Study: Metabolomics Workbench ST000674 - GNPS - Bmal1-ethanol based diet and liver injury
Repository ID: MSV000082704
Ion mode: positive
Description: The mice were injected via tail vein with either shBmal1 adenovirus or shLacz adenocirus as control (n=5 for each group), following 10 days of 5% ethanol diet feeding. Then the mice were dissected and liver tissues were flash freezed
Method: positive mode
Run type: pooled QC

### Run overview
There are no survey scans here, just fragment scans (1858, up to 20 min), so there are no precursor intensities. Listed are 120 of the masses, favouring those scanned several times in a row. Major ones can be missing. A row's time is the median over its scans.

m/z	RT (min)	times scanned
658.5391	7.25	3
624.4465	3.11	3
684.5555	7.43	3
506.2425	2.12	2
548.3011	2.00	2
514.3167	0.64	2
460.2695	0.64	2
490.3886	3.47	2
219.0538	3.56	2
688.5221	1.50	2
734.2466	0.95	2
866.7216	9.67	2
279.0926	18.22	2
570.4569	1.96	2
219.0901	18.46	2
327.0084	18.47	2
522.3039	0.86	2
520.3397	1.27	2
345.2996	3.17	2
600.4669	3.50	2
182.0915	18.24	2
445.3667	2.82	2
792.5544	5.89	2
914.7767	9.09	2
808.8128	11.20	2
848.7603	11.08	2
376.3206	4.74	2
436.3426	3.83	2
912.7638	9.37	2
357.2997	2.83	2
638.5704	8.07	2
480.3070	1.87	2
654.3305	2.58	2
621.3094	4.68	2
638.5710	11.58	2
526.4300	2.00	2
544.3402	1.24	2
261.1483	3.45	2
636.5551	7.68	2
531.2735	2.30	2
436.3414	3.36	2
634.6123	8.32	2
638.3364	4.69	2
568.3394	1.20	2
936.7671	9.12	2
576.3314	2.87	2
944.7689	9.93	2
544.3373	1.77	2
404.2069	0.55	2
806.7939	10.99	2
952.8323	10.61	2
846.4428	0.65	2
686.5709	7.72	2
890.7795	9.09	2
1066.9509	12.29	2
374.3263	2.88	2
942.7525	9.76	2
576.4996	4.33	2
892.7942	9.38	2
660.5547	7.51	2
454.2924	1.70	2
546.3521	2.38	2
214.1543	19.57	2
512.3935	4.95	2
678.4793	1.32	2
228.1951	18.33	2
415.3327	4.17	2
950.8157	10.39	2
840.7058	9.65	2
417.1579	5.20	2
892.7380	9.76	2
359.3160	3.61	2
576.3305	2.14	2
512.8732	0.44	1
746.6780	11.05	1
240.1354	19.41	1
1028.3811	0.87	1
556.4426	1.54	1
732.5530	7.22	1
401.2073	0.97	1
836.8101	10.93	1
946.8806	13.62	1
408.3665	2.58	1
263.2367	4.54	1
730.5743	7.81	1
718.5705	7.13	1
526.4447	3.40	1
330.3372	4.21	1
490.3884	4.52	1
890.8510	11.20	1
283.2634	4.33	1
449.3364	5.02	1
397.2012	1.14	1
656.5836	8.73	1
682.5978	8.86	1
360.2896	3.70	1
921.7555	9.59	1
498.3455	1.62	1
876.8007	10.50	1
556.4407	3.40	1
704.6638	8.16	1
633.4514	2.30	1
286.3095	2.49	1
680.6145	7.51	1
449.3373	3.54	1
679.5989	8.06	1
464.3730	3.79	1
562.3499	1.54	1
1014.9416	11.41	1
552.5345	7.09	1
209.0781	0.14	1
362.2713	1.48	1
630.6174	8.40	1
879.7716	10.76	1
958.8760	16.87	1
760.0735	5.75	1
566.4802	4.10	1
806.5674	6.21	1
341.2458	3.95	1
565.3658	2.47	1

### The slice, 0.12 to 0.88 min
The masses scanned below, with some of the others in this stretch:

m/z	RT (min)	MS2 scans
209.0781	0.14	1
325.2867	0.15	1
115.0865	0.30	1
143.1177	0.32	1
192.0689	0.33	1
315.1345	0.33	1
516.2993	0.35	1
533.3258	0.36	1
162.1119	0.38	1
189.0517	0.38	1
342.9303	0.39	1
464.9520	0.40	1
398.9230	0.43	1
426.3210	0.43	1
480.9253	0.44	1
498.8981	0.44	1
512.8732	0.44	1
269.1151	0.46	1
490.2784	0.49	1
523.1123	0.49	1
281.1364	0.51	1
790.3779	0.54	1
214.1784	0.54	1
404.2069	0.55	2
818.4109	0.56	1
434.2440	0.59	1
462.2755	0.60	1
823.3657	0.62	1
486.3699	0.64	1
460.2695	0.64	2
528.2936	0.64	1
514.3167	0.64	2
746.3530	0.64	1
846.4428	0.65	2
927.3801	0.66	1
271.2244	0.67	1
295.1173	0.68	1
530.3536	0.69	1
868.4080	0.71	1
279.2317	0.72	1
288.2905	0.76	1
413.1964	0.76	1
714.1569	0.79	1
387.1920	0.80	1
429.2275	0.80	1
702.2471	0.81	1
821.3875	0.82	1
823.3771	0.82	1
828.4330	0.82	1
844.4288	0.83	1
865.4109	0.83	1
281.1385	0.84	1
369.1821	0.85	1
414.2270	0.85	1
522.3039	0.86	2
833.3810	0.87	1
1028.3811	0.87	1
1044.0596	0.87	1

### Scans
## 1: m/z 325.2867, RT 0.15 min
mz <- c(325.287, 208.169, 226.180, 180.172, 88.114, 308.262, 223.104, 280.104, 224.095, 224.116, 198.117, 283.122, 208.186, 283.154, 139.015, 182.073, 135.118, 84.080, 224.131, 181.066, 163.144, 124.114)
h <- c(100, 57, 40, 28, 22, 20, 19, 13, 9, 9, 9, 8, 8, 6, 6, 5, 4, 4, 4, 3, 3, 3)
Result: Precursor loses NH3 to 308.262. By mass alone: 163.144 C7H19N2O2+, 135.118 C10H15+. Formula: undetermined. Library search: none.

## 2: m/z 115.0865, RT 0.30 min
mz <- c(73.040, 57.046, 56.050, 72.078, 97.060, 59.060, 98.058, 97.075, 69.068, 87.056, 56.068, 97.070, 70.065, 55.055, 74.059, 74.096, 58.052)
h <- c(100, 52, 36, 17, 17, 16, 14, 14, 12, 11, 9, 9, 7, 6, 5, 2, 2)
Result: Precursor loses C2H4 to 87.056, C3H6 to 73.040. Candidate ion formulas, none certain: C5H11N2O+, score 0.91. Top candidate: [M+H]+ of C5H10N2O. Assuming C5H11N2O+: peaks explained: 87.056 C3H7N2O+, 74.059 C3H8NO+, 73.040 C2H5N2O+, 70.065 C4H8N+, 59.060 C2H7N2+, 57.046 C2H5N2+, 56.050 C3H6N+. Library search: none.

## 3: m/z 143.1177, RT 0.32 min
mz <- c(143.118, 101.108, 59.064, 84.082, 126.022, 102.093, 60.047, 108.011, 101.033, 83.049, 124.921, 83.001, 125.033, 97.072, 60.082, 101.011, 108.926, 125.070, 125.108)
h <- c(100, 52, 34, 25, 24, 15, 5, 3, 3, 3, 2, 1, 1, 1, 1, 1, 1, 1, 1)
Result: Tentative composition C7H15N2O+. Another ion of the same compound would help confirm this.

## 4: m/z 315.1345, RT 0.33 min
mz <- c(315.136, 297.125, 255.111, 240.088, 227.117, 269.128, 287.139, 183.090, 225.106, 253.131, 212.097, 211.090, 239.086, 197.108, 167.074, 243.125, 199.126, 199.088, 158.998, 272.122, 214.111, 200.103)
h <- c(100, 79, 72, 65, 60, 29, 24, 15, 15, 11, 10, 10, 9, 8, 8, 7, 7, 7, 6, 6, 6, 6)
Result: The ion is C17H19N2O4+. This scan alone may not settle the call.

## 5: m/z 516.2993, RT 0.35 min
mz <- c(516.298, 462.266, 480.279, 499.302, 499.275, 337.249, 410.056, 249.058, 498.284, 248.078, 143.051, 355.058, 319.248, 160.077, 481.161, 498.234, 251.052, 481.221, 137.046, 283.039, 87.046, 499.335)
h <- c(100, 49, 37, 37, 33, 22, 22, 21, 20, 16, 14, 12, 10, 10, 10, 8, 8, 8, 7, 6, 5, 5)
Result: The ion is C26H46NO7S+. Confidence 0.99.
Possible structures for C26H45NO7S [M+H]+ (probability): taurohyocholic acid, CC(CCC(=O)NCCS(=O)(=O)O)C1CCC2C3C(O)C(O)C4CC(O)CCC4(C)C3CCC12C 23%; CC(CCC(=O)NCCS(=O)(=O)O)C1CCC2C3(O)CCC4CC(O)CCC4(C)C3CC(O)C12C 13%; CC(CCC(=O)NCCS(=O)(=O)O)C1CCC2C3CC(O)C4CC(O)CCC4(C)C3CC(O)C12C 5%; other 59%
Peak formulas, by exact mass: 516.298 C26H46NO7S+ precursor; 499.275 C26H43O7S+ (NH3 lost); 480.279 C26H42NO5S+ (2 H2O lost); 319.248 C17H35O5+ (C9H11NO2S lost); 251.052 C16H11OS+; 249.058 C13H13O3S+; 248.078 C9H14NO7+; 160.077 C10H10NO+

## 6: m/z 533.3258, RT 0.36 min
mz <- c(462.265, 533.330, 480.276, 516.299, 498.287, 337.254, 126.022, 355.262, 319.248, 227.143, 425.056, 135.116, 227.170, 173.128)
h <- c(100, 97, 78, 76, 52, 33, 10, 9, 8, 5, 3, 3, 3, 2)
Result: [M+NH4]+ of Taurocholic acid (C26H45NO7S); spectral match. CC(CCC(O)=NCCS(=O)(=O)O)C1CCC2C3C(O)CC4CC(O)CCC4(C)C3CC(O)C12C A positional isomer or stereoisomer could give the same spectrum.
Peak formulas, by exact mass: 533.330 C26H49N2O7S+ precursor; 516.299 C26H46NO7S+ (NH3 lost); 319.248 C17H35O5+; 227.143 C16H19O+; 126.022 C2H8NO3S+

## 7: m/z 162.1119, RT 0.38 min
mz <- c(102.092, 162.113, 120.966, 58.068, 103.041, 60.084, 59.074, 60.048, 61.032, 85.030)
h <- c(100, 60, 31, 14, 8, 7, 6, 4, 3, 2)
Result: The ion is C7H16NO3+. Confidence 1.00.
Peak formulas, by exact mass: 162.113 C7H16NO3+ precursor; 102.092 C5H12NO+ (C2H4O2 lost)

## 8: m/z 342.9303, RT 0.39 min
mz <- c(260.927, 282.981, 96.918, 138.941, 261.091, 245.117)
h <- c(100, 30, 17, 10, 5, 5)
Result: Reads as inorganic or metal-containing ion. Confidence 0.65.

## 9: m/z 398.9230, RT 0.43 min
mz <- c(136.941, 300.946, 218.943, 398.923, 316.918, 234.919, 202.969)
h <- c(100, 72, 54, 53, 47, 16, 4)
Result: Reads as inorganic or metal-containing ion. Confidence 0.80.

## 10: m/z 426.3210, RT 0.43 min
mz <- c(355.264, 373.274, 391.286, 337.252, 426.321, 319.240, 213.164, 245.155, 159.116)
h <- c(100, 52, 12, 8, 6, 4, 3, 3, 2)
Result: [M+NH4]+ of cholic acid (C24H40O5); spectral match. C1C(O)CCC2(C)C1CC(O)C1C2CC(O)C2(C)C(C(C)CCC(=O)O)CCC12 Isomers are not excluded.
Peak formulas, by exact mass: 426.321 C24H44NO5+ precursor; 391.286 C24H39O4+ (H2O + NH3 lost); 373.274 C24H37O3+ (2 H2O + NH3 lost); 355.264 C24H35O2+; 337.252 C24H33O+; 213.164 C16H21+; 159.116 C12H15+

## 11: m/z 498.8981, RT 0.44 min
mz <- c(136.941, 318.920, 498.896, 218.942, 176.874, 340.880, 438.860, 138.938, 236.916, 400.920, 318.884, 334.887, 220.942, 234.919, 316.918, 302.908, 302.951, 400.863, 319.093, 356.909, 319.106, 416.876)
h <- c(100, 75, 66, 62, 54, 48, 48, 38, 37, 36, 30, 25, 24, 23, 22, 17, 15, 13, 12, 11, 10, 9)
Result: Reads as salt cluster ion. Confidence 0.80.

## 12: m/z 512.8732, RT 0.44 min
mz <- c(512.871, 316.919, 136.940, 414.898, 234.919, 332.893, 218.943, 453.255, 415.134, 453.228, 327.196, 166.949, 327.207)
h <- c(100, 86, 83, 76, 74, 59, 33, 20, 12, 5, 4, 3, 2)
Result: Reads as inorganic or metal-containing ion. Confidence 0.80.

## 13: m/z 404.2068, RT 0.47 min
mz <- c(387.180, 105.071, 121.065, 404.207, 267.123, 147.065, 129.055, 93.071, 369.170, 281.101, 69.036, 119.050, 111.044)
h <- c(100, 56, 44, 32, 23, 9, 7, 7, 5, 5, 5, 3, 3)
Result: Ion C22H30NO6+, likely [M+NH4]+ of C22H26O6; structure open. Confidence 0.99.
Possible structures for C22H26O6 [M+NH4]+ (probability): Cc1ccc(C2OC3COC(c4ccc(C)cc4)OC3C(C(O)CO)O2)cc1 47%; Cc1cccc(C2OC3COC(c4cccc(C)c4)OC3C(C(O)CO)O2)c1 6%; Cc1ccccc1C1OC2COC(c3ccccc3C)OC2C(C(O)CO)O1 5%; Cc1ccc(C2OCC(C3OC(c4ccc(C)cc4)OC3C(O)CO)O2)cc1 4%; other 38%
Peak formulas, by exact mass: 404.207 C22H30NO6+ precursor; 387.180 C22H27O6+ (NH3 lost); 369.170 C22H25O5+ (H2O + NH3 lost); 281.101 C14H17O6+ (C8H13N lost); 267.123 C14H19O5+ (C8H11NO lost); 147.065 C6H11O4+; 129.055 C6H9O3+; 121.065 C8H9O+; 105.071 C8H9+; 93.071 C7H9+

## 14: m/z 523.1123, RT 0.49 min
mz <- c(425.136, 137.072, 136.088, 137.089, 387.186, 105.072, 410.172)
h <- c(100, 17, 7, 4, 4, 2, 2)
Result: Precursor loses H3PO4 to 425.136. By mass alone: 137.072 C7H9N2O+. Formula: undetermined. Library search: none.

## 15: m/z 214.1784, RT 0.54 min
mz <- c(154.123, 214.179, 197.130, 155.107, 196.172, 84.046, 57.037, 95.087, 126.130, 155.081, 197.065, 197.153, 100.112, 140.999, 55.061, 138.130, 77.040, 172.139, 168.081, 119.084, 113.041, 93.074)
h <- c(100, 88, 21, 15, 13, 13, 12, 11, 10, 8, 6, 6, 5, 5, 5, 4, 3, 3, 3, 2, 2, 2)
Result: By mass alone: 154.123 C9H16NO+, 100.112 C6H14N+. Formula: undetermined. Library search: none.

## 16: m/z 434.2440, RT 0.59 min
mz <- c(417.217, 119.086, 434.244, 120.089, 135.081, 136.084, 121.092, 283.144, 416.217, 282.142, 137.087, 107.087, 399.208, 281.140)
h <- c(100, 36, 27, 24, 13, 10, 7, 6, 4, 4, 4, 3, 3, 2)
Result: Precursor loses NH3 to 417.217. Candidate ion formulas, none certain: C26H32N3O3+, score 0.80. Top candidate: [M+H]+ of C26H31N3O3. Assuming C26H32N3O3+: fragments: 417.217 C26H29N2O3+, 283.144 C17H19N2O2+, 135.081 C9H11O+, 119.086 C9H11+. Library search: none.

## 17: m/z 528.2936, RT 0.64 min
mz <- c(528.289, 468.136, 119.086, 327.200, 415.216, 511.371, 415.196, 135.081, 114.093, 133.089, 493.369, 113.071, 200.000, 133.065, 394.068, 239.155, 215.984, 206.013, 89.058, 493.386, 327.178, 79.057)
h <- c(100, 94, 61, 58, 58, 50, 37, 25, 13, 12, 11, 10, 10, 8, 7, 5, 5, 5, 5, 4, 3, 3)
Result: By mass alone: 135.081 C9H11O+, 119.086 C9H11+, 113.071 C5H9N2O+. Formula: undetermined. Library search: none.

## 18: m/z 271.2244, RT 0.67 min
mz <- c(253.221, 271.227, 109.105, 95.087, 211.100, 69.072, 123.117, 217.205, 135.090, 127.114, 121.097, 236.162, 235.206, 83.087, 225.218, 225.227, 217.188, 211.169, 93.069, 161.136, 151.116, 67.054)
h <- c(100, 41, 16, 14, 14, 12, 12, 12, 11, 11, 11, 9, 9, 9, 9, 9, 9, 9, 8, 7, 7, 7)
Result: By mass alone: 67.054 C5H7+. Formula: undetermined. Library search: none.

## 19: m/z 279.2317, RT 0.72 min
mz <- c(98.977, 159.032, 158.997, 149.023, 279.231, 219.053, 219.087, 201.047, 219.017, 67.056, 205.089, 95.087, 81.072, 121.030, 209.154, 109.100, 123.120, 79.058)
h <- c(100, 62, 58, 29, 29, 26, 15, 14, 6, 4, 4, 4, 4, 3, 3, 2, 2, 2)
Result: Tentative composition C18H31O2+. This spectrum alone may not be enough to confirm it. Much of the strong signal is not assigned to this ion.

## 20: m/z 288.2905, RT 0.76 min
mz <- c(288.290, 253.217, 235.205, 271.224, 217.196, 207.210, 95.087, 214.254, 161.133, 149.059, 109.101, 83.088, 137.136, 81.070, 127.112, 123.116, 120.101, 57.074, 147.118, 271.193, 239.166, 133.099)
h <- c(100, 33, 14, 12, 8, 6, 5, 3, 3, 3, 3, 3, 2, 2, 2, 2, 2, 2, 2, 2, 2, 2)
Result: Tentative composition C17H38NO2+.

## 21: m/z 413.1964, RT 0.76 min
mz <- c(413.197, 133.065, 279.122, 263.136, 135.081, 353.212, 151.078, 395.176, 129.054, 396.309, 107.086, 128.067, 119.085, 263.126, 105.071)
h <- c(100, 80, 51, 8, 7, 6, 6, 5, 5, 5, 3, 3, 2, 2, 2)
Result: Ion C24H29O6+, likely [M+H]+ of C24H28O6; structure open. Confidence 0.87.
Peak formulas, by exact mass: 413.197 C24H29O6+ precursor; 279.122 C15H19O5+ (C9H10O lost); 135.081 C9H11O+; 133.065 C9H9O+; 129.054 C6H9O3+

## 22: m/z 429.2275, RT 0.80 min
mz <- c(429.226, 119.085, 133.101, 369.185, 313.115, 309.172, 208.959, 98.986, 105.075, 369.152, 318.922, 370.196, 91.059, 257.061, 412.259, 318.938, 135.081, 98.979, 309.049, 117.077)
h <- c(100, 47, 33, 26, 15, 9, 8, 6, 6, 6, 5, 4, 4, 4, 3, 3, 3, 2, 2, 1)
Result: By mass alone: 135.081 C9H11O+, 133.101 C10H13+, 119.085 C9H11+. Candidate ion formulas, none certain: C26H29N4O2+, score 0.09. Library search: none.

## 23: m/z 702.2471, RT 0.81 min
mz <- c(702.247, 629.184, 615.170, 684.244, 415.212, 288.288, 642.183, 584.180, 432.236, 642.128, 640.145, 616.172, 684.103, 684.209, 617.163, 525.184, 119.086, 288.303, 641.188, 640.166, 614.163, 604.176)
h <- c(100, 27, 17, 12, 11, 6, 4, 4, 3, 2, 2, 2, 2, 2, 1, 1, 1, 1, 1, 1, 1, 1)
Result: Formula: undetermined. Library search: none.

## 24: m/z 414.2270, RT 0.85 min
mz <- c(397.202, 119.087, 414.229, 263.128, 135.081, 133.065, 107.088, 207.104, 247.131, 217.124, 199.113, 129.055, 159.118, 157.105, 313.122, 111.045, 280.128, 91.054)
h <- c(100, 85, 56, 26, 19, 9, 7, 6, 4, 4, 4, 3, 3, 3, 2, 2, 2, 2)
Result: The ion is C24H32NO5+. Confidence 0.99.
Peak formulas, by exact mass: 414.229 C24H32NO5+ precursor; 397.202 C24H29O5+ (NH3 lost); 263.128 C15H19O4+ (C9H13NO lost); 135.081 C9H11O+; 133.065 C9H9O+; 119.087 C9H11+

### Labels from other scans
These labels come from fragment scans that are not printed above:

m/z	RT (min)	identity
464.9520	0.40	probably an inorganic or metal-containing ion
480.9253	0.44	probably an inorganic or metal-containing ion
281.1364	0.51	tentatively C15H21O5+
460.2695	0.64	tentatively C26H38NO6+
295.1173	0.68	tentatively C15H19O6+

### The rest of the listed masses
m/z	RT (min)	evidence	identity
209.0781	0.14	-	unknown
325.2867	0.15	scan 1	unknown
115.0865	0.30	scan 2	unknown
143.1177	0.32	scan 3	tentatively C7H15N2O+
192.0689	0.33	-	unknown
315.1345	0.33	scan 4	probably C17H19N2O4+
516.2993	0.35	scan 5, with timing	probably [M+H]+ of the molecule that gives 533.3258 (putatively Taurocholic acid)
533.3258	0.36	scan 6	putatively Taurocholic acid, C26H45NO7S [M+NH4]+
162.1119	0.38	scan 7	C7H16NO3+
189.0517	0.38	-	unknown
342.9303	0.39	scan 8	probably an inorganic or metal-containing ion
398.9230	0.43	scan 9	probably an inorganic or metal-containing ion
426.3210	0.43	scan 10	putatively cholic acid, C24H40O5 [M+NH4]+
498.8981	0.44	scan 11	probably a salt cluster ion
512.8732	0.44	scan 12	probably an inorganic or metal-containing ion
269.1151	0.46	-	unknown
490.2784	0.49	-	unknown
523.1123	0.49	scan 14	unknown
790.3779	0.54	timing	probably [2M+NH4]+ of the molecule that gives 404.2069 (C22H26O6)
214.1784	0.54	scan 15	unknown
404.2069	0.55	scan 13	probably C22H26O6 [M+NH4]+
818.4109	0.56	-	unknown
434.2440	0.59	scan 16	unknown
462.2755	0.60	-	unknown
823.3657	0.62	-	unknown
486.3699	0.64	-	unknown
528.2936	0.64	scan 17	unknown
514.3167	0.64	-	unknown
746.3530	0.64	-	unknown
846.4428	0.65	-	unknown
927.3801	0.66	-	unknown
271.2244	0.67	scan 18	unknown
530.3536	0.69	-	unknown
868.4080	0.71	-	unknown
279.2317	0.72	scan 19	tentatively C18H31O2+ (the spectrum may be mixed)
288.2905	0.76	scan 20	tentatively C17H38NO2+
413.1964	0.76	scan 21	probably C24H28O6 [M+H]+
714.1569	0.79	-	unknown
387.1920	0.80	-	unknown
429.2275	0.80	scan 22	unknown
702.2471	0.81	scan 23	unknown
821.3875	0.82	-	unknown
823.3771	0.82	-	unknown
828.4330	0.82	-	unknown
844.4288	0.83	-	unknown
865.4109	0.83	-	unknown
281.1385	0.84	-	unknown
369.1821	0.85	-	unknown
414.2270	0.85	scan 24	C24H32NO5+
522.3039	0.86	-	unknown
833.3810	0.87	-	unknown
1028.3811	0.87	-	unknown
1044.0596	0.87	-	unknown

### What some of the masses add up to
- At 0.36 min, 2 masses probably come from one molecule, putatively Taurocholic acid (C26H45NO7S): 533.3258 [M+NH4]+ and 516.2993 [M+H]+.
- At 0.55 min, 2 masses probably come from one molecule, C22H26O6: 404.2069 [M+NH4]+ and 790.3779 [2M+NH4]+.